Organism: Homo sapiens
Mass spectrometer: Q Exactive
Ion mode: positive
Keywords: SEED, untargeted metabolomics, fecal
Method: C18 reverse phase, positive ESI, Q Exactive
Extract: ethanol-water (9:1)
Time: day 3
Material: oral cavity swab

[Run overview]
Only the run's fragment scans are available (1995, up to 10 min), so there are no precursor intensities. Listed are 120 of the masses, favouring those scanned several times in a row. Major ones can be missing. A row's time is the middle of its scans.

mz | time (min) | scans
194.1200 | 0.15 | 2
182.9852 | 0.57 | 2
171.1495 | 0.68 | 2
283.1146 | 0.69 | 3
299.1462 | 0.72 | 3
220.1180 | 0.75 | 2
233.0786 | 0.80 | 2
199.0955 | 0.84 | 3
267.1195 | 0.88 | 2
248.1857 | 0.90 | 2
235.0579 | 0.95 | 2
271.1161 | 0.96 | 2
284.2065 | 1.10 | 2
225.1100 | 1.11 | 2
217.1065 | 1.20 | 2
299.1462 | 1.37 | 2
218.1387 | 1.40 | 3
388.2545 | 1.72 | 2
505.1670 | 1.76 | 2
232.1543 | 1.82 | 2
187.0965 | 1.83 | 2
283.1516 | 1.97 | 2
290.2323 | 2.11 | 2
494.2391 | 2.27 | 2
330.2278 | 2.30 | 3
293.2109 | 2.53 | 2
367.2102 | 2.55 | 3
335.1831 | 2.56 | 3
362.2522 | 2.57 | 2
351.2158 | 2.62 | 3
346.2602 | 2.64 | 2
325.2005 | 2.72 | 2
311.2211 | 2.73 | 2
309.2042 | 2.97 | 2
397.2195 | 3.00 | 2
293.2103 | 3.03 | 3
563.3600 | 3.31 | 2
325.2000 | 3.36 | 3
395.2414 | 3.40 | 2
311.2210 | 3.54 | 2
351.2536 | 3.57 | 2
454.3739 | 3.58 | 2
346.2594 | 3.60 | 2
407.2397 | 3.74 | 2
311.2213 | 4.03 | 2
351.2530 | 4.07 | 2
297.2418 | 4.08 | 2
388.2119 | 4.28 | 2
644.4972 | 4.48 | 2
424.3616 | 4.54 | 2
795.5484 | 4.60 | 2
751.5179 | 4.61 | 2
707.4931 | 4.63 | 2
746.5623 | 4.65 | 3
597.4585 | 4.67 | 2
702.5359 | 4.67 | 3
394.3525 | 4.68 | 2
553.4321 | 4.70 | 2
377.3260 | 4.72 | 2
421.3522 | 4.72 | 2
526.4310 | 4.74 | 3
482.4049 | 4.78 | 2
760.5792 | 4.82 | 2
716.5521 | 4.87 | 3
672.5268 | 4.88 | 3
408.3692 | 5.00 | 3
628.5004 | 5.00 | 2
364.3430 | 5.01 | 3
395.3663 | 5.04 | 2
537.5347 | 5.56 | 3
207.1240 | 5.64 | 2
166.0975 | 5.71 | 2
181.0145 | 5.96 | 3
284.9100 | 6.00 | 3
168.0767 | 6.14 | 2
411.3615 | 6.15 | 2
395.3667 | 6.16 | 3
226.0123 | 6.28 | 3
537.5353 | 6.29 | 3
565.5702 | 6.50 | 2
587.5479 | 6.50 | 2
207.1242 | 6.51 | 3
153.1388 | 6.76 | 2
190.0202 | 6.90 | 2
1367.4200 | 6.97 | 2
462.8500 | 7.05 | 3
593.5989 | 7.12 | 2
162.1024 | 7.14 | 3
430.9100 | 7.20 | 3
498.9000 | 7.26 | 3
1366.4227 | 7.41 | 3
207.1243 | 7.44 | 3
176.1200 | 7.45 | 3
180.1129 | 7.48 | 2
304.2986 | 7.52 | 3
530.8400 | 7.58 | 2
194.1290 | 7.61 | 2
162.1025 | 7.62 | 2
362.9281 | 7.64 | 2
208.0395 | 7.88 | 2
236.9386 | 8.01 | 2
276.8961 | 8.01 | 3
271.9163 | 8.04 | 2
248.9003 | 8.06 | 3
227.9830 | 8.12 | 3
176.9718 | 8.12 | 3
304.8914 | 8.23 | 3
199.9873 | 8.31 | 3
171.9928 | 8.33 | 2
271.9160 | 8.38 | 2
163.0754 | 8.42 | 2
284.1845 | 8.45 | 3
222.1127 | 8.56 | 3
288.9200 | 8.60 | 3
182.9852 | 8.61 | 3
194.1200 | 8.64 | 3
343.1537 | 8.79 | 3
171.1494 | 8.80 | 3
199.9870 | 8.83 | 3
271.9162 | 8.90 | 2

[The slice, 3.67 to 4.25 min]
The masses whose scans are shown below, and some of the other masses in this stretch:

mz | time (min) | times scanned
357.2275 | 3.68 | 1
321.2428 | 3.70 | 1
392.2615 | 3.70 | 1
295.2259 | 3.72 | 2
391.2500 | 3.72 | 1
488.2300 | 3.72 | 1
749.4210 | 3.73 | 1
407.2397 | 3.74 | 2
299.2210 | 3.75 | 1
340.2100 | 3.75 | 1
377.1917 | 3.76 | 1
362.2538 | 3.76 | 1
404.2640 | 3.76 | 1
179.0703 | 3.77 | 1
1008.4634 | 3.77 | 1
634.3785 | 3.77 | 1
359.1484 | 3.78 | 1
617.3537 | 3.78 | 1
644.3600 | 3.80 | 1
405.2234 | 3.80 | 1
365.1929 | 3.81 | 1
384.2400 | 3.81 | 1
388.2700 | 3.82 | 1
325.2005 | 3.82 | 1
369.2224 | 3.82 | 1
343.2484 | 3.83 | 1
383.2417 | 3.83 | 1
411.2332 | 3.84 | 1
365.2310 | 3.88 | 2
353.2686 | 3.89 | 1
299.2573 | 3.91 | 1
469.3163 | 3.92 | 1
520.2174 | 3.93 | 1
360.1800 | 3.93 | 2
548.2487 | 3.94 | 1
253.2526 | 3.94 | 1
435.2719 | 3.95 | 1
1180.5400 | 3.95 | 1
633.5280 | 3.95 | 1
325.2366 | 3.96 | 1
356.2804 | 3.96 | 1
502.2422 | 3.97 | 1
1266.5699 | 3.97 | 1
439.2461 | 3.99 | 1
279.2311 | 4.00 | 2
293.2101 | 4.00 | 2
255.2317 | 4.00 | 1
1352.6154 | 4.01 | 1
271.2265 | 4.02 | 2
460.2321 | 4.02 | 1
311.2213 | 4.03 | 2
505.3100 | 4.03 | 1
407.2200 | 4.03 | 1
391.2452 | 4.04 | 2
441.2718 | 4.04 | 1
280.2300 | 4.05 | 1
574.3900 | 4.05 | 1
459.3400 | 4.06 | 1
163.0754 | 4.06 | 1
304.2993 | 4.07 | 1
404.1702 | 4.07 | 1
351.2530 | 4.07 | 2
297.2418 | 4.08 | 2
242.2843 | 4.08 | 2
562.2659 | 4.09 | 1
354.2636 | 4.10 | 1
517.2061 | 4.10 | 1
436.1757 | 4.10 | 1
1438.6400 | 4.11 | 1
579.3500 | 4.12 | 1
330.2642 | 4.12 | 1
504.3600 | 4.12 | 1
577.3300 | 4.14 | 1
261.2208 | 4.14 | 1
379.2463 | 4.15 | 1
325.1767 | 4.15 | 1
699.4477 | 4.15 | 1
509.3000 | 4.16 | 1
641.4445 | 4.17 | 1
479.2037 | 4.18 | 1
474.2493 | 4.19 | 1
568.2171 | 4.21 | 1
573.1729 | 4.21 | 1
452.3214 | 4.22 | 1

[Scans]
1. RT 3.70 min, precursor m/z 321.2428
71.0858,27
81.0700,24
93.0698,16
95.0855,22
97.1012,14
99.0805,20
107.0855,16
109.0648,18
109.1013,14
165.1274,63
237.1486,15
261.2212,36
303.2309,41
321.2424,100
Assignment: Ion formula C20H33O3+; adduct and structure open. (p = 1.00).
Fragment ions: 321.2424 precursor; 303.2309 C20H31O2+ (H2O lost); 261.2212 C18H29O+ (C2H4O2 lost); 237.1486 C14H21O3+ (C6H12 lost); 165.1274 C11H17O+; 109.1013 C8H13+; 109.0648 C7H9O+; 107.0855 C8H11+; 99.0805 C6H11O+; 97.1012 C7H13+; 95.0855 C7H11+; 93.0698 C7H9+; 81.0700 C6H9+; 71.0858 C5H11+

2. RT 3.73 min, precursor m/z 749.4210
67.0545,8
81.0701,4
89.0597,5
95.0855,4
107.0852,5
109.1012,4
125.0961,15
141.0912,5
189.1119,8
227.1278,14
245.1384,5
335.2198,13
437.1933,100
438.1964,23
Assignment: Fragments with one fitting formula: 107.0852 C8H11+, 67.0545 C5H7+.

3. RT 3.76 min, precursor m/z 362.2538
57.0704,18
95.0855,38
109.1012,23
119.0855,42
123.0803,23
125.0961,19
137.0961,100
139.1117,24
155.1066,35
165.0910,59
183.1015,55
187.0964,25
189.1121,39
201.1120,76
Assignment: C18H36NO6+; most likely C18H32O6 as [M+NH4]+. No structure assigned. (p = 0.99).
Fragment ions: 201.1120 C10H17O4+; 189.1121 C9H17O4+; 187.0964 C9H15O4+; 183.1015 C10H15O3+; 165.0910 C10H13O2+; 155.1066 C9H15O2+; 139.1117 C9H15O+; 137.0961 C9H13O+; 125.0961 C8H13O+; 123.0803 C8H11O+; 119.0855 C9H11+; 109.1012 C8H13+; 95.0855 C7H11+; 57.0704 C4H9+

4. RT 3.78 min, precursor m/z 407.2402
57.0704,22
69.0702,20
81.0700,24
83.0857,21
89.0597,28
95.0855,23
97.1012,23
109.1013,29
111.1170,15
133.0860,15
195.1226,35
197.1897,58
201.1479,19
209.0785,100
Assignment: Tentative composition C21H36NaO6+. This ion alone may not settle the call. (p = 0.69).
Fragment ions: 209.0785 C9H14NaO4+; 201.1479 C11H21O3+; 197.1897 C13H25O+; 195.1226 C8H19O5+; 111.1170 C8H15+; 109.1013 C8H13+; 97.1012 C7H13+; 95.0855 C7H11+; 83.0857 C6H11+; 81.0700 C6H9+; 69.0702 C5H9+; 57.0704 C4H9+

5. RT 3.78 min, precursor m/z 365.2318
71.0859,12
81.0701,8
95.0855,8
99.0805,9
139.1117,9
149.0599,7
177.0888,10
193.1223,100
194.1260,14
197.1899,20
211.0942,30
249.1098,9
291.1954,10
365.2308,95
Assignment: Tentative composition C21H33O5+. This spectrum alone may not be enough to confirm it. (p = 0.56).
Fragment ions: 365.2308 precursor; 291.1954 C18H27O3+ (C3H6O2 lost); 197.1899 C13H25O+; 193.1223 C12H17O2+; 149.0599 C9H9O2+; 139.1117 C9H15O+; 99.0805 C6H11O+; 95.0855 C7H11+; 81.0701 C6H9+; 71.0859 C5H11+

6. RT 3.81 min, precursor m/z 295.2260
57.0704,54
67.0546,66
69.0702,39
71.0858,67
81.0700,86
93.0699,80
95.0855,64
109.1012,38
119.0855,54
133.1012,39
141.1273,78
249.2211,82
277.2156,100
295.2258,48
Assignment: Ion formula C18H31O3+; adduct and structure open. (p = 1.00).
Fragment ions: 295.2258 precursor; 277.2156 C18H29O2+ (H2O lost); 249.2211 C17H29O+ (CH2O2 lost); 141.1273 C9H17O+; 133.1012 C10H13+; 119.0855 C9H11+; 109.1012 C8H13+; 95.0855 C7H11+; 93.0699 C7H9+; 81.0700 C6H9+; 71.0858 C5H11+; 69.0702 C5H9+; 67.0546 C5H7+; 57.0704 C4H9+

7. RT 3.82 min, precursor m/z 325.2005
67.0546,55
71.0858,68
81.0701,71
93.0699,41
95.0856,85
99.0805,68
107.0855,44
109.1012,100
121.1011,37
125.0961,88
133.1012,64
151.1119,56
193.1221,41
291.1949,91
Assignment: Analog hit: FA 18:3;O2 | [M+H-H2O]+ | delta +31.9898 | +O2. That gives C18H29O5+. The scaffold is a hypothesis.
Fragment ions: 151.1119 C10H15O+; 133.1012 C10H13+; 125.0961 C8H13O+; 121.1011 C9H13+; 109.1012 C8H13+; 107.0855 C8H11+; 95.0856 C7H11+; 93.0699 C7H9+; 81.0701 C6H9+; 67.0546 C5H7+

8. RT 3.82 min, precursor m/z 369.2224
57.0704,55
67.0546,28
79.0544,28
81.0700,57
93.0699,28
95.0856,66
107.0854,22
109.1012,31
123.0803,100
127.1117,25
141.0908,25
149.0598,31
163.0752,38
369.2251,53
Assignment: Fragments with one fitting formula: 109.1012 C8H13+, 107.0854 C8H11+, 95.0856 C7H11+, 93.0699 C7H9+, 81.0700 C6H9+, 79.0544 C6H7+, 67.0546 C5H7+, 57.0704 C4H9+.

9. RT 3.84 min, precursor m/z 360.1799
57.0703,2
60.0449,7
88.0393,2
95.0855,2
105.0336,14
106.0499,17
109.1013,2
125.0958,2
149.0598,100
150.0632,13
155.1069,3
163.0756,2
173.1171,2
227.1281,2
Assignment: Tentative composition C20H26NO5+. (p = 0.53).
Fragment ions: 149.0598 C9H9O2+; 106.0499 C3H8NO3+; 105.0336 C7H5O+; 60.0449 C2H6NO+

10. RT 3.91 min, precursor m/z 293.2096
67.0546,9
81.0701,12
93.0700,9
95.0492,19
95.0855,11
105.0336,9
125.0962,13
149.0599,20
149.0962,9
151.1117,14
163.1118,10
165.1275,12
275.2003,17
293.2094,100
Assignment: Ion formula C18H29O3+; adduct and structure open. (p = 1.00).
Fragment ions: 293.2094 precursor; 275.2003 C18H27O2+ (H2O lost); 165.1275 C11H17O+; 163.1118 C11H15O+; 151.1117 C10H15O+; 149.0962 C10H13O+; 149.0599 C9H9O2+; 125.0962 C8H13O+; 105.0336 C7H5O+; 95.0855 C7H11+; 95.0492 C6H7O+; 93.0700 C7H9+; 81.0701 C6H9+; 67.0546 C5H7+

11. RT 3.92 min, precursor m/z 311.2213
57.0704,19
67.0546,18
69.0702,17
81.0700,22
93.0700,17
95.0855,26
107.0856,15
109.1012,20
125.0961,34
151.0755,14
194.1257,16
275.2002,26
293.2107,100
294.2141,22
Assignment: Level 3: related to the [M+H-H2O]+ ion of 8-hydroxy-8-(3-octyloxiran-2-yl)octanoic acid, CCCCCCCCC1OC1C(O)CCCCCCC(=O)O, with +O -H2 (+13.9793 Da). That gives C18H31O4+. Treat the relationship as a lead only.
Fragment ions: 293.2107 C18H29O3+ (H2O lost); 275.2002 C18H27O2+ (2 H2O lost); 125.0961 C8H13O+; 109.1012 C8H13+; 107.0856 C8H11+; 95.0855 C7H11+; 93.0700 C7H9+; 81.0700 C6H9+; 69.0702 C5H9+; 67.0546 C5H7+; 57.0704 C4H9+

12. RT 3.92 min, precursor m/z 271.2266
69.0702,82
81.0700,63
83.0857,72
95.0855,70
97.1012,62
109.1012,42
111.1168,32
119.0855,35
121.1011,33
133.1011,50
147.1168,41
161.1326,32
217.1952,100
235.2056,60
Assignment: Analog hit: 16-hydroxypalmitic acid | O=C(O)CCCCCCCCCCCCCCCO | [M+H]+ | delta -2.0157 | -H2. So [M+H]+ of C16H30O3. Likely change: two fewer hydrogens (one more ring or double bond). The formula is firmer than the structure.
Fragment ions: 235.2056 C16H27O+ (2 H2O lost); 217.1952 C16H25+ (3 H2O lost); 147.1168 C11H15+; 133.1011 C10H13+; 121.1011 C9H13+; 119.0855 C9H11+; 111.1168 C8H15+; 109.1012 C8H13+; 97.1012 C7H13+; 95.0855 C7H11+; 83.0857 C6H11+; 81.0700 C6H9+; 69.0702 C5H9+

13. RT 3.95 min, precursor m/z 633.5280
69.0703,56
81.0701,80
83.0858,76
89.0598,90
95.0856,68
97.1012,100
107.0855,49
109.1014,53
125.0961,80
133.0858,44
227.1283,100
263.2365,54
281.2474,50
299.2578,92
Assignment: Ion formula C36H73O8+; adduct and structure open. (p = 0.90).
Fragment ions: 299.2578 C18H35O3+; 281.2474 C18H33O2+; 263.2365 C18H31O+; 227.1283 C12H19O4+; 125.0961 C8H13O+; 109.1014 C8H13+; 107.0855 C8H11+; 97.1012 C7H13+; 95.0856 C7H11+; 83.0858 C6H11+; 81.0701 C6H9+; 69.0703 C5H9+

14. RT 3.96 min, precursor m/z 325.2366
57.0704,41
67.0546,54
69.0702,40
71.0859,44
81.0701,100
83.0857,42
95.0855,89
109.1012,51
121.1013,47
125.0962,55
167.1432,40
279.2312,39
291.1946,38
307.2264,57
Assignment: Level 3: related to the [M+H-H2O]+ ion of 8-hydroxy-8-(3-octyloxiran-2-yl)octanoic acid, CCCCCCCCC1OC1C(O)CCCCCCC(=O)O, with +CO (+27.9949 Da). That gives C19H33O4+. Treat the relationship as a lead only.
Fragment ions: 307.2264 C19H31O3+ (H2O lost); 279.2312 C18H31O2+ (CH2O2 lost); 125.0962 C8H13O+; 121.1013 C9H13+; 109.1012 C8H13+; 95.0855 C7H11+; 83.0857 C6H11+; 81.0701 C6H9+; 71.0859 C5H11+; 69.0702 C5H9+; 67.0546 C5H7+; 57.0704 C4H9+

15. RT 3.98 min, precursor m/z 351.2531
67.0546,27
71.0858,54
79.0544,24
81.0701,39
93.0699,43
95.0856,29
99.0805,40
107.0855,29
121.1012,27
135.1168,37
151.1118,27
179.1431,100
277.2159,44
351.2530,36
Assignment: Ion formula C21H35O4+; adduct and structure open. (p = 1.00).
Fragment ions: 351.2530 precursor; 277.2159 C18H29O2+ (C3H6O2 lost); 179.1431 C12H19O+; 151.1118 C10H15O+; 135.1168 C10H15+; 121.1012 C9H13+; 107.0855 C8H11+; 99.0805 C6H11O+; 95.0856 C7H11+; 93.0699 C7H9+; 81.0701 C6H9+; 79.0544 C6H7+; 71.0858 C5H11+; 67.0546 C5H7+

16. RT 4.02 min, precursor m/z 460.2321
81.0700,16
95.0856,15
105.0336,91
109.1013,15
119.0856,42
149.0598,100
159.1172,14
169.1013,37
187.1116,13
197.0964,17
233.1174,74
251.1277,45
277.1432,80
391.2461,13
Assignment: C25H34NO7+; most likely C25H30O7 as [M+NH4]+. No structure assigned. (p = 0.94). Class: Benzene and substituted derivatives.
Fragment ions: 277.1432 C16H21O4+; 251.1277 C14H19O4+; 233.1174 C14H17O3+; 197.0964 C14H13O+; 187.1116 C13H15O+; 169.1013 C13H13+; 159.1172 C12H15+; 149.0598 C9H9O2+; 119.0856 C9H11+; 109.1013 C8H13+; 105.0336 C7H5O+; 95.0856 C7H11+; 81.0700 C6H9+

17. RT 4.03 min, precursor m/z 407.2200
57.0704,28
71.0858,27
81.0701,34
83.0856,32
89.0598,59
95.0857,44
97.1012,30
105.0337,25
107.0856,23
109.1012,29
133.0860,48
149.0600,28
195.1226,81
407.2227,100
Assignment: Fragments with one fitting formula: 109.1012 C8H13+, 107.0856 C8H11+, 97.1012 C7H13+, 95.0857 C7H11+, 89.0598 C4H9O2+, 83.0856 C6H11+, 81.0701 C6H9+, 71.0858 C5H11+, 57.0704 C4H9+. Often a marker: 89.0598 (polyethylene glycol unit); isomers are possible. Tentative formulas, best first: C19H36O7P+, score 0.19.

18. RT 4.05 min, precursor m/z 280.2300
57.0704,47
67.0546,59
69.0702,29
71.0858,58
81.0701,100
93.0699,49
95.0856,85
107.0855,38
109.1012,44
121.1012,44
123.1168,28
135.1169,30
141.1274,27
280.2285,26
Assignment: Fragments with one fitting formula: 71.0858 C5H11+, 69.0702 C5H9+, 67.0546 C5H7+, 57.0704 C4H9+.

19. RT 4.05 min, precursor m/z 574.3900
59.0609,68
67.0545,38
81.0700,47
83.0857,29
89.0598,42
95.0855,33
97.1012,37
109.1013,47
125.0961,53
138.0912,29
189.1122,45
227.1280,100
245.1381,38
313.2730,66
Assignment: Fragments with one fitting formula: 109.1013 C8H13+, 97.1012 C7H13+, 95.0855 C7H11+, 89.0598 C4H9O2+, 83.0857 C6H11+, 81.0700 C6H9+, 67.0545 C5H7+, 59.0609 C2H7N2+. Often a marker: 89.0598 (polyethylene glycol unit); isomers are possible.

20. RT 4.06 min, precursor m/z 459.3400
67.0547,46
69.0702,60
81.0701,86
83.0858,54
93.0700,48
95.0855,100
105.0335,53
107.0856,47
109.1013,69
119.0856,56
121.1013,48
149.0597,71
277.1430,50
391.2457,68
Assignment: Fragments with one fitting formula: 121.1013 C9H13+, 119.0856 C9H11+, 109.1013 C8H13+, 107.0856 C8H11+, 95.0855 C7H11+, 93.0700 C7H9+, 83.0858 C6H11+, 81.0701 C6H9+, 69.0702 C5H9+, 67.0547 C5H7+.

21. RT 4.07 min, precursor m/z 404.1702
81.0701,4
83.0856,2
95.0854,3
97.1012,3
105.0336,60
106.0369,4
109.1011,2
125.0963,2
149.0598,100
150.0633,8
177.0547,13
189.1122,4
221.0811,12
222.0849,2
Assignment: C21H26NO7+; most likely C21H22O7 as [M+NH4]+. No structure assigned. (p = 0.95).
Chance of each structure for C21H22O7 [M+NH4]+: O=C(OCCOCCOCCOC(=O)c1ccccc1)C(=O)c1ccccc1, p=0.44; CC(OC(=O)c1ccccc1)C(=O)OCCOCCOC(=O)c1ccccc1 (in silico), p=0.08; none of these, p=0.48
Fragment ions: 221.0811 C12H13O4+; 189.1122 C9H17O4+; 177.0547 C10H9O3+; 149.0598 C9H9O2+; 105.0336 C7H5O+

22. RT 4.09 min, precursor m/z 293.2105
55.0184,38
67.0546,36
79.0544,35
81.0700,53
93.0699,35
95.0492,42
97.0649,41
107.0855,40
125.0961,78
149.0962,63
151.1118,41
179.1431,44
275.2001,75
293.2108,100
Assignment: Appears at about the same time as scan 12, and together they fit one molecule, C16H30O3, as [M+H]+ there and [M+Na]+ here. Going by this scan only: Ion formula C18H29O3+; adduct and structure open. (p = 1.00).
Fragment ions: 293.2108 precursor; 275.2001 C18H27O2+ (H2O lost); 179.1431 C12H19O+; 151.1118 C10H15O+; 149.0962 C10H13O+; 125.0961 C8H13O+; 107.0855 C8H11+; 97.0649 C6H9O+; 95.0492 C6H7O+; 93.0699 C7H9+; 81.0700 C6H9+; 79.0544 C6H7+; 67.0546 C5H7+; 55.0184 C3H3O+

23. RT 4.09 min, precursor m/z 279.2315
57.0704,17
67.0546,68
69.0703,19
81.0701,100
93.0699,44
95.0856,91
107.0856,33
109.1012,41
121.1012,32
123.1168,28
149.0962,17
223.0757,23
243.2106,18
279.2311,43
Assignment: Ion formula C18H31O2+; adduct and structure open. (p = 1.00). Class: Fatty Acyls.
Fragment ions: 279.2311 precursor; 243.2106 C18H27+ (2 H2O lost); 149.0962 C10H13O+; 123.1168 C9H15+; 121.1012 C9H13+; 109.1012 C8H13+; 107.0856 C8H11+; 95.0856 C7H11+; 93.0699 C7H9+; 81.0701 C6H9+; 69.0703 C5H9+; 67.0546 C5H7+; 57.0704 C4H9+

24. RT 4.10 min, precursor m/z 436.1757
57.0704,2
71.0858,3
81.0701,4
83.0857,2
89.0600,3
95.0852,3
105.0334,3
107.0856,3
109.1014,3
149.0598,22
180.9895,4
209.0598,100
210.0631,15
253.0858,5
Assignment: C25H26NO6+; most likely C25H22O6 as [M+NH4]+. No structure assigned. (p = 0.83).
Chance of each structure for C25H22O6 [M+NH4]+: O=C(OCCOCCOC(=O)c1ccccc1C(=O)c1ccccc1)c1ccccc1 (in silico), p=0.22; none of these, p=0.78
Fragment ions: 253.0858 C16H13O3+; 209.0598 C14H9O2+; 149.0598 C9H9O2+

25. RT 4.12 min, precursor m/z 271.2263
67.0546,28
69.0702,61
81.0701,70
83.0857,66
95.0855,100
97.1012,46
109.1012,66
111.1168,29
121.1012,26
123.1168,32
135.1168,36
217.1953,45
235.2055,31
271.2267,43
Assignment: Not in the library, but it fragments like Neodihydroprotolichesterinic acid (CC1C(=O)OC(CCCCCCCCCC(C)(C)C)C1C(=O)O) offset by -56.0262 = -C3H4O. That gives C16H30O3 ([M+H]+). Treat the relationship as a lead only.
Fragment ions: 271.2267 precursor; 235.2055 C16H27O+ (2 H2O lost); 217.1953 C16H25+ (3 H2O lost); 135.1168 C10H15+; 123.1168 C9H15+; 121.1012 C9H13+; 111.1168 C8H15+; 109.1012 C8H13+; 97.1012 C7H13+; 95.0855 C7H11+; 83.0857 C6H11+; 81.0701 C6H9+; 69.0702 C5H9+; 67.0546 C5H7+

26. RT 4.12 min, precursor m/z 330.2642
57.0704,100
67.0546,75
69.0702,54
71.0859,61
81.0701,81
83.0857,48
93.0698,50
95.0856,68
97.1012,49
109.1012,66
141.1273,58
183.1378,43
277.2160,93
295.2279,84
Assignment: Ion formula C18H36NO4+; adduct and structure open. (p = 1.00).
Fragment ions: 295.2279 C18H31O3+ (H2O + NH3 lost); 277.2160 C18H29O2+ (2 H2O + NH3 lost); 183.1378 C11H19O2+; 141.1273 C9H17O+; 109.1012 C8H13+; 97.1012 C7H13+; 95.0856 C7H11+; 93.0698 C7H9+; 83.0857 C6H11+; 81.0701 C6H9+; 71.0859 C5H11+; 69.0702 C5H9+; 67.0546 C5H7+; 57.0704 C4H9+

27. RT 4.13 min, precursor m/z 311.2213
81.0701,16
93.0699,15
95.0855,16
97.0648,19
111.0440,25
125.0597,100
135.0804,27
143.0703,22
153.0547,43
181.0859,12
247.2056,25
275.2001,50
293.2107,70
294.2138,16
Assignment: Ion formula C18H31O4+; adduct and structure open. (p = 0.99).
Fragment ions: 293.2107 C18H29O3+ (H2O lost); 275.2001 C18H27O2+ (2 H2O lost); 247.2056 C17H27O+ (CH2O2 + H2O lost); 181.0859 C10H13O3+; 153.0547 C8H9O3+; 143.0703 C7H11O3+; 135.0804 C9H11O+; 125.0597 C7H9O2+; 111.0440 C6H7O2+; 97.0648 C6H9O+; 95.0855 C7H11+; 93.0699 C7H9+; 81.0701 C6H9+

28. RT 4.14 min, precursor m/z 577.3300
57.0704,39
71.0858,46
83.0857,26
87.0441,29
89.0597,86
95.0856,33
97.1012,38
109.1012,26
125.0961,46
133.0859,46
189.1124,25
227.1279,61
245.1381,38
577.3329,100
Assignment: Fragments with one fitting formula: 109.1012 C8H13+, 97.1012 C7H13+, 95.0856 C7H11+, 89.0597 C4H9O2+, 87.0441 C4H7O2+, 83.0857 C6H11+, 71.0858 C5H11+, 57.0704 C4H9+. Often a marker: 89.0597 (polyethylene glycol unit); isomers are possible.

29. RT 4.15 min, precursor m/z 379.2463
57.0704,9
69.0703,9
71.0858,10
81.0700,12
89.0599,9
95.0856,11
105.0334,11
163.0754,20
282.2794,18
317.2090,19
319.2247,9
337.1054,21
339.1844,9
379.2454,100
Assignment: Tentative composition C22H35O5+. A better scan would help confirm this. (p = 0.77).
Fragment ions: 379.2454 precursor; 319.2247 C20H31O3+ (C2H4O2 lost); 317.2090 C20H29O3+ (C2H6O2 lost); 163.0754 C10H11O2+; 105.0334 C7H5O+; 95.0856 C7H11+; 81.0700 C6H9+; 71.0858 C5H11+; 69.0703 C5H9+; 57.0704 C4H9+

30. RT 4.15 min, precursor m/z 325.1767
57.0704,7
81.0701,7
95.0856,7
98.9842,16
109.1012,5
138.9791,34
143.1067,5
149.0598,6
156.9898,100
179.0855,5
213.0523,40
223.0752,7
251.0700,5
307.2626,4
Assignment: C14H30O6P+; most likely C14H29O6P as [M+H]+. No structure assigned. (p = 0.87).
Fragment ions: 213.0523 C6H14O6P+; 156.9898 C2H6O6P+; 149.0598 C9H9O2+; 143.1067 C8H15O2+; 138.9791 C2H4O5P+; 109.1012 C8H13+; 98.9842 H4O4P+; 95.0856 C7H11+; 81.0701 C6H9+; 57.0704 C4H9+

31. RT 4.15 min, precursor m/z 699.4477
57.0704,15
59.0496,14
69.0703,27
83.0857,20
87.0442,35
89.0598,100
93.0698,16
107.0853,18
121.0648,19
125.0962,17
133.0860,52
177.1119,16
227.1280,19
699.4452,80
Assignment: Fragments with one fitting formula: 107.0853 C8H11+, 93.0698 C7H9+, 89.0598 C4H9O2+, 87.0442 C4H7O2+, 83.0857 C6H11+, 69.0703 C5H9+, 59.0496 C3H7O+, 57.0704 C4H9+. Often a marker: 89.0598 (polyethylene glycol unit); isomers are possible. Tentative formulas, best first: C41H63O9+, score 0.13.

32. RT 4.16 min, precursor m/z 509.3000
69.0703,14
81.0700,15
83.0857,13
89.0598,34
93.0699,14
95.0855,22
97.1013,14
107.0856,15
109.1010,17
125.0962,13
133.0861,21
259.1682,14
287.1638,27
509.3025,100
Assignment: Fragments with one fitting formula: 109.1010 C8H13+, 107.0856 C8H11+, 97.1013 C7H13+, 95.0855 C7H11+, 93.0699 C7H9+, 89.0598 C4H9O2+, 83.0857 C6H11+, 81.0700 C6H9+, 69.0703 C5H9+. Often a marker: 89.0598 (polyethylene glycol unit); isomers are possible.

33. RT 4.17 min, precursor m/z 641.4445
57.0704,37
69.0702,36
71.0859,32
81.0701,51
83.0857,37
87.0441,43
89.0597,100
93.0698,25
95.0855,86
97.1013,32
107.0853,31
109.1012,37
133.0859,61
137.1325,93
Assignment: Fragments with one fitting formula: 137.1325 C10H17+, 109.1012 C8H13+, 107.0853 C8H11+, 97.1013 C7H13+, 95.0855 C7H11+, 93.0698 C7H9+, 89.0597 C4H9O2+, 87.0441 C4H7O2+, 83.0857 C6H11+, 81.0701 C6H9+, 71.0859 C5H11+, 69.0702 C5H9+, 57.0704 C4H9+. Often a marker: 89.0597 (polyethylene glycol unit); isomers are possible. Tentative formulas, best first: C32H65O12+, score 0.15.

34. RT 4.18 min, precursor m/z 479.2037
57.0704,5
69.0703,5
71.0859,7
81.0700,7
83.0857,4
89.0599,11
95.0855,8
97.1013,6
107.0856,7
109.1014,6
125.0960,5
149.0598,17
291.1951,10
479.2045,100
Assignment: Fragments with one fitting formula: 109.1014 C8H13+, 107.0856 C8H11+, 97.1013 C7H13+, 95.0855 C7H11+, 89.0599 C4H9O2+, 83.0857 C6H11+, 81.0700 C6H9+, 71.0859 C5H11+, 69.0703 C5H9+, 57.0704 C4H9+. Often a marker: 89.0599 (polyethylene glycol unit); isomers are possible. Tentative formulas, best first: C21H36O10P+, score 0.20; C28H31O7+, score 0.09.

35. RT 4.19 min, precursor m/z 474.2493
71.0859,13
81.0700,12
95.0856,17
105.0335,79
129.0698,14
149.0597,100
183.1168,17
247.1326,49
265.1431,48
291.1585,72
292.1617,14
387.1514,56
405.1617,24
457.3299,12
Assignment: Tentative composition C26H36NO7+. (p = 0.63).
Fragment ions: 291.1585 C17H23O4+; 265.1431 C15H21O4+; 247.1326 C15H19O3+; 183.1168 C14H15+; 149.0597 C9H9O2+; 129.0698 C10H9+; 105.0335 C7H5O+; 95.0856 C7H11+; 81.0700 C6H9+; 71.0859 C5H11+

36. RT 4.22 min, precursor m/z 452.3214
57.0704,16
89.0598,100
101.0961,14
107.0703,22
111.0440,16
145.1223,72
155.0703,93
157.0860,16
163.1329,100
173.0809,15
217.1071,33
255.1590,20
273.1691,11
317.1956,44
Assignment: [M+NH4]+ of C22H42O8, probably Bis[2-(2-butoxyethoxy)ethyl] hexandioate, CCCCOCCOCCOC(=O)CCCCC(=O)OCCOCCOCCCC. (p = 0.71).
Chance of each structure for C22H42O8 [M+NH4]+: Bis[2-(2-butoxyethoxy)ethyl] hexandioate, CCCCOCCOCCOC(=O)CCCCC(=O)OCCOCCOCCCC, p=0.71; bis[2-(2-butoxyethoxy)ethyl] 2-propylpropanedioate, CCCCOCCOCCOC(=O)C(CCC)C(=O)OCCOCCOCCCC, p=0.03; none of these, p=0.26
Fragment ions: 217.1071 C10H17O5+; 173.0809 C8H13O4+; 163.1329 C8H19O3+; 157.0860 C8H13O3+; 155.0703 C8H11O3+; 145.1223 C8H17O2+; 111.0440 C6H7O2+; 107.0703 C4H11O3+; 101.0961 C6H13O+; 89.0598 C4H9O2+; 57.0704 C4H9+

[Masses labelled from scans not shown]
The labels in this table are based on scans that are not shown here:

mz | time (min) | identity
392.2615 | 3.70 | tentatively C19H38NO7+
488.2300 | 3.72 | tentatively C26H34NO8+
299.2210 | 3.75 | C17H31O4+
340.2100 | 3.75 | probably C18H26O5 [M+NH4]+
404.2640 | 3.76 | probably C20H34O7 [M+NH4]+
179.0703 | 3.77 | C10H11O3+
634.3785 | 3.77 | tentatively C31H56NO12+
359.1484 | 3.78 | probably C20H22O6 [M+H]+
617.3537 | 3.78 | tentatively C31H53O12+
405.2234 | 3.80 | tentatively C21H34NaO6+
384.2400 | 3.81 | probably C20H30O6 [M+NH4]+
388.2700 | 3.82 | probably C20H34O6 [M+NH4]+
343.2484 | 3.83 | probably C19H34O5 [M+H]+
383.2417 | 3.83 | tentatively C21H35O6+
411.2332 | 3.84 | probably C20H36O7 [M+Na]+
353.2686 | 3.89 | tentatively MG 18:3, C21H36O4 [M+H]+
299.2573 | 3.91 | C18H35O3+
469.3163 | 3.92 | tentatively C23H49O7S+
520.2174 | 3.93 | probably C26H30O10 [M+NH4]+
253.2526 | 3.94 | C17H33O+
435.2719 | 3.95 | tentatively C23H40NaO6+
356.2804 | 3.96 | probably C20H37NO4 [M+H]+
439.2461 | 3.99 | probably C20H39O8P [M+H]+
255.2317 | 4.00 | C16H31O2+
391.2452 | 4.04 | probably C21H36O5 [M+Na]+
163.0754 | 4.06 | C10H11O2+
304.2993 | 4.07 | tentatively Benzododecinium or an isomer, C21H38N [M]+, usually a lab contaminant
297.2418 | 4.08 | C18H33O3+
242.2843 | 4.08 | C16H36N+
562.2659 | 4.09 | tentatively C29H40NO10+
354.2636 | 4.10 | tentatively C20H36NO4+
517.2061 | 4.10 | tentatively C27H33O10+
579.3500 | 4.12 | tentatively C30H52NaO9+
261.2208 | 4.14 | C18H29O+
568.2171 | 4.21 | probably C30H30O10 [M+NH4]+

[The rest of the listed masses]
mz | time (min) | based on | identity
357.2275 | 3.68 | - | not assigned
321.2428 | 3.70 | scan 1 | C20H33O3+
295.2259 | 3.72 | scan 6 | C18H31O3+
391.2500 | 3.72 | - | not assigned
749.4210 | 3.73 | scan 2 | not assigned
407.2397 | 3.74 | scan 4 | tentatively C21H36NaO6+
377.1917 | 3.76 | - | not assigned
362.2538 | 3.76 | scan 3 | probably C18H32O6 [M+NH4]+
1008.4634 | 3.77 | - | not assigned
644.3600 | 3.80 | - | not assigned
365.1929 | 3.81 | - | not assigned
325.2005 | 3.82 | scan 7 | C18H29O5+
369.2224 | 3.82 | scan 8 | not assigned
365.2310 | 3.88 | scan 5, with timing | tentatively C21H33O5+, though it may just be [M+Na]+ of the molecule that gives 343.2484 (C19H34O5)
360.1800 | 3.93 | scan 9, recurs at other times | tentatively C20H26NO5+ (perhaps background, or a peak's tail)
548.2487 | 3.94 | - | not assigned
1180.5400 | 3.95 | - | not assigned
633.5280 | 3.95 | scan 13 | C36H73O8+
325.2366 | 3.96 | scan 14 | C19H33O4+
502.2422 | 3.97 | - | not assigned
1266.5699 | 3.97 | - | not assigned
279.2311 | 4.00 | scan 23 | C18H31O2+
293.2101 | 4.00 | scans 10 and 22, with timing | C18H29O3+, though it may just be [M+Na]+ of the molecule that gives 271.2265 (C16H30O3)
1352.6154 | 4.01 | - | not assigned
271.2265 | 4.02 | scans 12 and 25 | probably C16H30O3 [M+H]+
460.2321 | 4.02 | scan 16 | probably C25H30O7 [M+NH4]+
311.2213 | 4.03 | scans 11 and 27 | C18H31O4+
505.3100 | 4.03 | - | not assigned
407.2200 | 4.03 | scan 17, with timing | probably [M+K]+ of the molecule that gives 391.2452 (C21H36O5)
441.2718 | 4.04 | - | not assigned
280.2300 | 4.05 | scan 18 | not assigned
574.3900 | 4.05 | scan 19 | not assigned
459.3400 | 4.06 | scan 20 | not assigned
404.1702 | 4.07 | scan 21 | probably C21H22O7 [M+NH4]+
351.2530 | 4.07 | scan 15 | C21H35O4+
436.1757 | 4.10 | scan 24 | probably C25H22O6 [M+NH4]+
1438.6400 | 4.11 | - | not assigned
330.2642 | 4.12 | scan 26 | C18H36NO4+
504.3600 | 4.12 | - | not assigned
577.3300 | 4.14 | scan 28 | not assigned
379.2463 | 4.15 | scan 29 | tentatively C22H35O5+
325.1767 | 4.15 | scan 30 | probably C14H29O6P [M+H]+
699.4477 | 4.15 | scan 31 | not assigned
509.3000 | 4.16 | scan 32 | not assigned
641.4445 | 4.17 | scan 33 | not assigned
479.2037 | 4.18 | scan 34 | not assigned
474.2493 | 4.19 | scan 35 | tentatively C26H36NO7+
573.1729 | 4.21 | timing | probably [M+Na]+ of the molecule that gives 568.2171 (C30H30O10)
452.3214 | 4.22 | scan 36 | likely Bis[2-(2-butoxyethoxy)ethyl] hexandioate, C22H42O8 [M+NH4]+, usually a lab contaminant

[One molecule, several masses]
- At 4.04 min, 2 masses probably come from one molecule, C21H36O5: 391.2452 [M+Na]+ and 407.2200 [M+K]+.
- At 4.21 min, 2 masses probably come from one molecule, C30H30O10: 568.2171 [M+NH4]+ and 573.1729 [M+Na]+.